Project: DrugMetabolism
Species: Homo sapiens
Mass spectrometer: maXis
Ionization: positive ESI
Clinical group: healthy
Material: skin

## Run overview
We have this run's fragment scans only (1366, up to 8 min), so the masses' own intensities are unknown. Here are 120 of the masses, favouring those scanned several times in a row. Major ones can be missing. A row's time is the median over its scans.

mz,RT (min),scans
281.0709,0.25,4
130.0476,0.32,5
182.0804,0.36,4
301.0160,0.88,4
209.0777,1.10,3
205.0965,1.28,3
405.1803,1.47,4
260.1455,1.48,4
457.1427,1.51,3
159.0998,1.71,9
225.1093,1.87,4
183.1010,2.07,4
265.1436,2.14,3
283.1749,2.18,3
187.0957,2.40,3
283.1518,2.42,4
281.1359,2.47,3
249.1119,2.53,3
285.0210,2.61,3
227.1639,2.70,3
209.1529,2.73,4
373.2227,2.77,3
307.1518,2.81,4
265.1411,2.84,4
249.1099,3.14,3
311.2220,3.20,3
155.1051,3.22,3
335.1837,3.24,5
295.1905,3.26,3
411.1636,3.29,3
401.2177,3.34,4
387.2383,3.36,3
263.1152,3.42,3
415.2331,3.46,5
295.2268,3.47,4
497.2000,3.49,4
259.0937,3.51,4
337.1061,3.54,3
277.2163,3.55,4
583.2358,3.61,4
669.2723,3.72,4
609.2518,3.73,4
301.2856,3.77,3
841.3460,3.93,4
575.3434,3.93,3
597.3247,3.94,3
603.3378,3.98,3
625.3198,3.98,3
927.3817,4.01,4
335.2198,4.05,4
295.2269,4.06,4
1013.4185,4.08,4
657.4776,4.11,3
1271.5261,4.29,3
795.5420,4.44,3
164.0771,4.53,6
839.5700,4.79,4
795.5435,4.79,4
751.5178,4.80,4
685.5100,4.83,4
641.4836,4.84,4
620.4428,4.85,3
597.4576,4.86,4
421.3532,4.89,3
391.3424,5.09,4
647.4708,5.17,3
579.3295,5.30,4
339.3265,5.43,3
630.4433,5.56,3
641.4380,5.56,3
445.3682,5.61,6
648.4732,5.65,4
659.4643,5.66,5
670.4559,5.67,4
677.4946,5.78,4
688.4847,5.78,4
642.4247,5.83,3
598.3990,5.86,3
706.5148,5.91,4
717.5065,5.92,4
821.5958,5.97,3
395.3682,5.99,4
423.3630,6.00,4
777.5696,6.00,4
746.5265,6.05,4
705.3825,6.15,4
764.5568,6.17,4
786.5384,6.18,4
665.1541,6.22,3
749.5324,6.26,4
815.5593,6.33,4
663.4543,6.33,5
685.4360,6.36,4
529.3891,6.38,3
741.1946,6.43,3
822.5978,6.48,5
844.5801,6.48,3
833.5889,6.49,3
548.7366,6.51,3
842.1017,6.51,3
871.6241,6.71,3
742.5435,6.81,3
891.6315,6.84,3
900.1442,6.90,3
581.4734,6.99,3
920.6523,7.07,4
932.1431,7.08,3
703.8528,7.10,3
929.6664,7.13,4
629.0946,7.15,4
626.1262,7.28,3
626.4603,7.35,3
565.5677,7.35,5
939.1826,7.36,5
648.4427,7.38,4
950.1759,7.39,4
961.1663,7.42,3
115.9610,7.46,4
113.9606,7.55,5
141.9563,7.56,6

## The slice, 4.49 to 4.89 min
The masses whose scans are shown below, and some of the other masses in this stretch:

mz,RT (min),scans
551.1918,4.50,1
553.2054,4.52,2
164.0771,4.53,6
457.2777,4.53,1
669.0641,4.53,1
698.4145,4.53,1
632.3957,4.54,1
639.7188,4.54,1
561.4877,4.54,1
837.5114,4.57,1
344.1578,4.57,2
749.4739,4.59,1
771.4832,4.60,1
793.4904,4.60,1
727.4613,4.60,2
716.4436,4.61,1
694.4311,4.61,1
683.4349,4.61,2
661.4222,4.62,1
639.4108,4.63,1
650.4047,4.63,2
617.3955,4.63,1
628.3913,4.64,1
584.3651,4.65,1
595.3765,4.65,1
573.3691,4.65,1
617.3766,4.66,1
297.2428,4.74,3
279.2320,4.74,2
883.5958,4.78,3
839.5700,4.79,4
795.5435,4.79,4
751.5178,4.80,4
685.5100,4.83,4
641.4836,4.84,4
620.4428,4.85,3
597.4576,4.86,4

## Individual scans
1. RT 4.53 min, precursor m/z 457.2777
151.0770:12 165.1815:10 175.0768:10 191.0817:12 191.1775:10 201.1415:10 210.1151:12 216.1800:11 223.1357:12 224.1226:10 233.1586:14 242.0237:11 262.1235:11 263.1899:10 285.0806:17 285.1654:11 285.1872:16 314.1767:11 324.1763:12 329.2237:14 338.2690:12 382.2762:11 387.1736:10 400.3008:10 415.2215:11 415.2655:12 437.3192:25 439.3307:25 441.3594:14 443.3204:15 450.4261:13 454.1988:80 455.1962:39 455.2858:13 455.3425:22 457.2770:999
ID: Tentative composition C22H42NaO8+. This ion alone may not settle the call.

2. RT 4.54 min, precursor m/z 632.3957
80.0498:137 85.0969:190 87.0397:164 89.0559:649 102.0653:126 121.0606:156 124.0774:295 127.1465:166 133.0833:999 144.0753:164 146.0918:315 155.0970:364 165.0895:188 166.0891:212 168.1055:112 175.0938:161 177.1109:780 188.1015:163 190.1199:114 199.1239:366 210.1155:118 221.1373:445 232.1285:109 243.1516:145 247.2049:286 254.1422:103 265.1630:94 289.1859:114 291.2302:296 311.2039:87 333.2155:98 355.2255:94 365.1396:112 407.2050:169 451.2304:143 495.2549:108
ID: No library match. No formula scored well. Small ions: 127.1465 C9H19+, 80.0498 C5H6N+.

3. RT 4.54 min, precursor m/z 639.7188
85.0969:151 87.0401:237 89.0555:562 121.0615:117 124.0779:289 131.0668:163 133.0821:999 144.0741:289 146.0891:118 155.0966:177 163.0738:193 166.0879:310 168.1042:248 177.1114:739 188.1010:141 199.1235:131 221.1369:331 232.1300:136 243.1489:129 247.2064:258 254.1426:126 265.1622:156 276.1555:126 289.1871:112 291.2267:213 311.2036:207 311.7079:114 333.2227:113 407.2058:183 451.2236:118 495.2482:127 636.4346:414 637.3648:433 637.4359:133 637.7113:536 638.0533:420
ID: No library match. No formula scored well.

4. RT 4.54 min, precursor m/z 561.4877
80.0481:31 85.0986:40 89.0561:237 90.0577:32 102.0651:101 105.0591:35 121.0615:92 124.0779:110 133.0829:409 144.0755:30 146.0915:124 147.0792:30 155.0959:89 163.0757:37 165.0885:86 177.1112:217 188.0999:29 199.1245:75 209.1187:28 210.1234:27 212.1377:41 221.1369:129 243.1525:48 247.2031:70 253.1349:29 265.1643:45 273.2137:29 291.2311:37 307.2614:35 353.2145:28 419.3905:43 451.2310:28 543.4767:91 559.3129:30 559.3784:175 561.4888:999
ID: Tentative composition C36H65O4+. A better scan would help confirm this.

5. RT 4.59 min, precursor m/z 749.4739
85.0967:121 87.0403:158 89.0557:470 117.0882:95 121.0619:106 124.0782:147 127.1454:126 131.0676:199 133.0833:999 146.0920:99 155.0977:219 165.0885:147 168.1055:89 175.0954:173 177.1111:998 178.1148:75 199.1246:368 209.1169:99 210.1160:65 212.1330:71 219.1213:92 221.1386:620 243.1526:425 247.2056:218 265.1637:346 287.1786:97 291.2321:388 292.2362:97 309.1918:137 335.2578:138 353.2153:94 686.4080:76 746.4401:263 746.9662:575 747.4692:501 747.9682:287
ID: Tentative composition C42H70O9P+.

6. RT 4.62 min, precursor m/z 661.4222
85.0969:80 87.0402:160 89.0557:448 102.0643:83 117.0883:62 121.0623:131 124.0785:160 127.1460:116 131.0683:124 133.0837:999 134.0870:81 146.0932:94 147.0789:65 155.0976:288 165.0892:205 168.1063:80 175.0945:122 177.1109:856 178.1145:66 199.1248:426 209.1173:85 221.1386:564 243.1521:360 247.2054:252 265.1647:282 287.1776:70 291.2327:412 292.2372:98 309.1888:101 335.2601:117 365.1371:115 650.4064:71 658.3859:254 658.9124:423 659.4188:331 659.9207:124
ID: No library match. No formula scored well. Small ions: 127.1460 C9H19+, 102.0643 C3H8N3O+.

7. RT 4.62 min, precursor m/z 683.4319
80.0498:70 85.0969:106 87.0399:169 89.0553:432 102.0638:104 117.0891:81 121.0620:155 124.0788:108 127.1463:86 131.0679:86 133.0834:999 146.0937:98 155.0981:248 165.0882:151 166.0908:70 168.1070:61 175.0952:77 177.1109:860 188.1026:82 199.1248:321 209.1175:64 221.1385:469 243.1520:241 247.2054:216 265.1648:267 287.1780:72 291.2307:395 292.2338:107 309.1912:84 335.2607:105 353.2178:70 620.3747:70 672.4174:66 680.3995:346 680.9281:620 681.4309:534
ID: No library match. No formula scored well. Small ions: 127.1463 C9H19+, 80.0498 C5H6N+.

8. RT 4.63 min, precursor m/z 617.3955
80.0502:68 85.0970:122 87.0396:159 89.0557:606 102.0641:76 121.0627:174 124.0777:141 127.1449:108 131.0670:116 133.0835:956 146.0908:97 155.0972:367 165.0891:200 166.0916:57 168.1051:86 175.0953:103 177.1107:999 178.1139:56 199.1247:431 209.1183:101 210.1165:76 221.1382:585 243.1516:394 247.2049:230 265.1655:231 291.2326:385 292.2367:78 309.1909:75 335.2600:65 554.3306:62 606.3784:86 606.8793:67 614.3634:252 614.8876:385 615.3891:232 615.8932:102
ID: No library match. No formula scored well. Small ions: 102.0641 C3H8N3O+, 80.0502 C5H6N+.

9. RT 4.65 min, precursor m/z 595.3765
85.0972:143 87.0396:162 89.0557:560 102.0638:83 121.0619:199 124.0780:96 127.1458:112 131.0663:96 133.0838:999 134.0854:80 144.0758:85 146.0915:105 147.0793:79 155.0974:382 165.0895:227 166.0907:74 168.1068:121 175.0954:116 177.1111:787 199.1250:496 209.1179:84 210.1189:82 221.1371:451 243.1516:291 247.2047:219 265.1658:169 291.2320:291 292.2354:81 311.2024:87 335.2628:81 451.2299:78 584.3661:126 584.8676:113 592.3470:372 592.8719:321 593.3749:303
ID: Tentative composition C31H56NaO9+. A better scan would help confirm this. Confidence 0.71.
Candidates for C31H56O9 [M+Na]+, with the chance of each:
- 0.19 CCCCCCCCCc1ccc(OCCOCCOCCOCCOCCOCCOCCOCCO)cc1
- 0.11 CCCCCCC(C)(C)c1ccc(OCCOCCOCCOCCOCCOCCOCCOCCO)cc1
- 0.70 other
Annotated peaks:
- 121.0619 = C6H10NaO+
- 147.0793 = C10H11O+
- 175.0954 = C8H15O4+
- 209.1179 = C12H17O3+
- 265.1658 = C12H25O6+
- 291.2320 = C19H31O2+
- 451.2299 = C22H36NaO8+ (loss of C9H20O)

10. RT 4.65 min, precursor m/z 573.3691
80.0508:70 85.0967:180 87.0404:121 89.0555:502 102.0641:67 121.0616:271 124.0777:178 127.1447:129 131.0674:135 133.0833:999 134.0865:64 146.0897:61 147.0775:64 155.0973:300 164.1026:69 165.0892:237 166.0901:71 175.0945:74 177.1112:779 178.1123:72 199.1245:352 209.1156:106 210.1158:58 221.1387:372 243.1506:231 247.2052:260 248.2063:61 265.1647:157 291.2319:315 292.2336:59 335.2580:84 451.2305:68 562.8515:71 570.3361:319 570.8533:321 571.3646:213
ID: Tentative composition C30H53O10+. A better scan would help confirm this.

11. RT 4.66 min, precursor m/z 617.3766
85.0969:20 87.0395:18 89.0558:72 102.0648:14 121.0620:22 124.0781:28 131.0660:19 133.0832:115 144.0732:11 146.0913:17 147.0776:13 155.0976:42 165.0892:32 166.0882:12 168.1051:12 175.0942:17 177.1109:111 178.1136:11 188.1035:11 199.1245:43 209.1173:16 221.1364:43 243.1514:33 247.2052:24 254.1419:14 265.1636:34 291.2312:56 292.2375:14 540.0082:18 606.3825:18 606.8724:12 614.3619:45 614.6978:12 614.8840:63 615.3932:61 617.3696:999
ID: Tentative composition C28H57O14+. A better scan would help confirm this.

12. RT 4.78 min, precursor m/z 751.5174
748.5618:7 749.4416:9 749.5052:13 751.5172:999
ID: Ion formula C37H76NaO13+; adduct and structure open. This ion alone may not settle the call.

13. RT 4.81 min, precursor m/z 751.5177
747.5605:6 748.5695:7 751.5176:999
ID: Ion formula C37H76NaO13+; adduct and structure open. This ion alone may not settle the call.

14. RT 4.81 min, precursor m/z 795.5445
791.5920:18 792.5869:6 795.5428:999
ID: Tentative composition C39H80NaO14+. This ion alone may not settle the call.

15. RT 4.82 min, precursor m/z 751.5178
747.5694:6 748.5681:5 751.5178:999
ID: Ion formula C37H76NaO13+; adduct and structure open. This ion alone may not settle the call.

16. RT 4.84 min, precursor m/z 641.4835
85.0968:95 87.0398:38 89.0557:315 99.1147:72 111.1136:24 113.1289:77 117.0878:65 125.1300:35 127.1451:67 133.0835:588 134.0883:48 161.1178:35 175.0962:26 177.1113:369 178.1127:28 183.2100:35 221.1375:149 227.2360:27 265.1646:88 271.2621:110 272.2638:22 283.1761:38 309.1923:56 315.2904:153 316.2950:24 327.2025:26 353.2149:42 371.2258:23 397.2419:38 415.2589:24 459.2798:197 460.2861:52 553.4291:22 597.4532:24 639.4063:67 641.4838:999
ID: Ion formula C33H69O11+; adduct and structure open.

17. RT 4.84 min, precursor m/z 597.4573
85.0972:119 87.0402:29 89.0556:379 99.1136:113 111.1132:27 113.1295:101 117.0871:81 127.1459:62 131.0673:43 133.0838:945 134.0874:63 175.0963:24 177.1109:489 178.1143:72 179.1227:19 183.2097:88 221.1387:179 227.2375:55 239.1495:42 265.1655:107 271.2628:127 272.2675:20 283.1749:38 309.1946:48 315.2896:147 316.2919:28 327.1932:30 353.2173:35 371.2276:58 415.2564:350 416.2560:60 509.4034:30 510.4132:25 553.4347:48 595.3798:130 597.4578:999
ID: Ion C31H65O10+, likely [M+H]+ of C31H64O10; structure open. Confidence 0.85.
Candidates for C31H64O10 [M+H]+, with the chance of each:
- 0.35 CCCCCCCCCCCCCOCCOCCOCCOCCOCCOCCOCCOCCOCCO
- 0.04 CCCCCCCCCCC(C)COCCOCCOCCOCCOCCOCCOCCOCCOCCO
- 0.04 CC(C)CCCCCCCCCCOCCOCCOCCOCCOCCOCCOCCOCCOCCO
- 0.03 CCCCCCCC(CCCCC)OCCOCCOCCOCCOCCOCCOCCOCCOCCO
- 0.54 other
Annotated peaks:
- 127.1459 = C9H19+
- 133.0838 = C6H13O3+
- 177.1109 = C8H17O4+
- 183.2097 = C13H27+
- 221.1387 = C10H21O5+
- 227.2375 = C15H31O+
- 239.1495 = C10H23O6+
- 265.1655 = C12H25O6+
- 271.2628 = C17H35O2+
- 283.1749 = C12H27O7+
- 315.2896 = C19H39O3+
- 371.2276 = C16H35O9+
- 597.4578 = precursor

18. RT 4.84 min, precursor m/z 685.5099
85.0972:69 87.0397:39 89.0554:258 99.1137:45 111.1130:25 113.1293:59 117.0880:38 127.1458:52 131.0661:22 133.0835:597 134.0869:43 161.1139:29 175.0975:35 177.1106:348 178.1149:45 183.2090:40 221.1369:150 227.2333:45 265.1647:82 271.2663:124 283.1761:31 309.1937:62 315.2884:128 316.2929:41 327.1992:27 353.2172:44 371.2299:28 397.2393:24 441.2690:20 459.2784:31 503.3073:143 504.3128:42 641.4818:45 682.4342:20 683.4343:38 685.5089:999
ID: Tentative composition C35H73O12+. A better scan would help confirm this.

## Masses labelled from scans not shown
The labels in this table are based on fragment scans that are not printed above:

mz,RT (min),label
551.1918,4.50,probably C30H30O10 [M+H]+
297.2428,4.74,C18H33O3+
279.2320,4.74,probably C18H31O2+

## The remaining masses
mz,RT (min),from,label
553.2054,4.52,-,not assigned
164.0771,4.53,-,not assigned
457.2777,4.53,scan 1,tentatively C22H42NaO8+
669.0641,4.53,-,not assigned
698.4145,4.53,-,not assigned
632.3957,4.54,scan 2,not assigned
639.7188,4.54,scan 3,not assigned
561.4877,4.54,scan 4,tentatively C36H65O4+
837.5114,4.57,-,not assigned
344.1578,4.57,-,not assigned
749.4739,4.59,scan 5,tentatively C42H70O9P+
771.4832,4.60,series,"likely a PEG-type polymer or detergent, in a series 44.026 Da apart in neutral mass"
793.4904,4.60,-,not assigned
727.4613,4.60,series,"likely a PEG-type polymer or detergent, in a series 44.026 Da apart in neutral mass"
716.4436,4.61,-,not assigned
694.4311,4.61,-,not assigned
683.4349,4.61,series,"likely a PEG-type polymer or detergent, in a series 44.026 Da apart in neutral mass"
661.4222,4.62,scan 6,not assigned
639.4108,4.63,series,"likely a PEG-type polymer or detergent, in a series 44.026 Da apart in neutral mass"
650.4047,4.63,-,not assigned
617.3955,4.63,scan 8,not assigned
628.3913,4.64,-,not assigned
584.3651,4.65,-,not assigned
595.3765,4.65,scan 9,"tentatively C31H56NaO9+, in a PEG-type series, so probably a contaminant"
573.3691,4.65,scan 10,tentatively C30H53O10+
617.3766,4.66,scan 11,tentatively C28H57O14+
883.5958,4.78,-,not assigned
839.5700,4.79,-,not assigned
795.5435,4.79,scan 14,tentatively C39H80NaO14+
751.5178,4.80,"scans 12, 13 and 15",probably C37H76NaO13+
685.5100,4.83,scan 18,tentatively C35H73O12+
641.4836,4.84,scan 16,probably C33H69O11+
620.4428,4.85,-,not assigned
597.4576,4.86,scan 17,probably C31H64O10 [M+H]+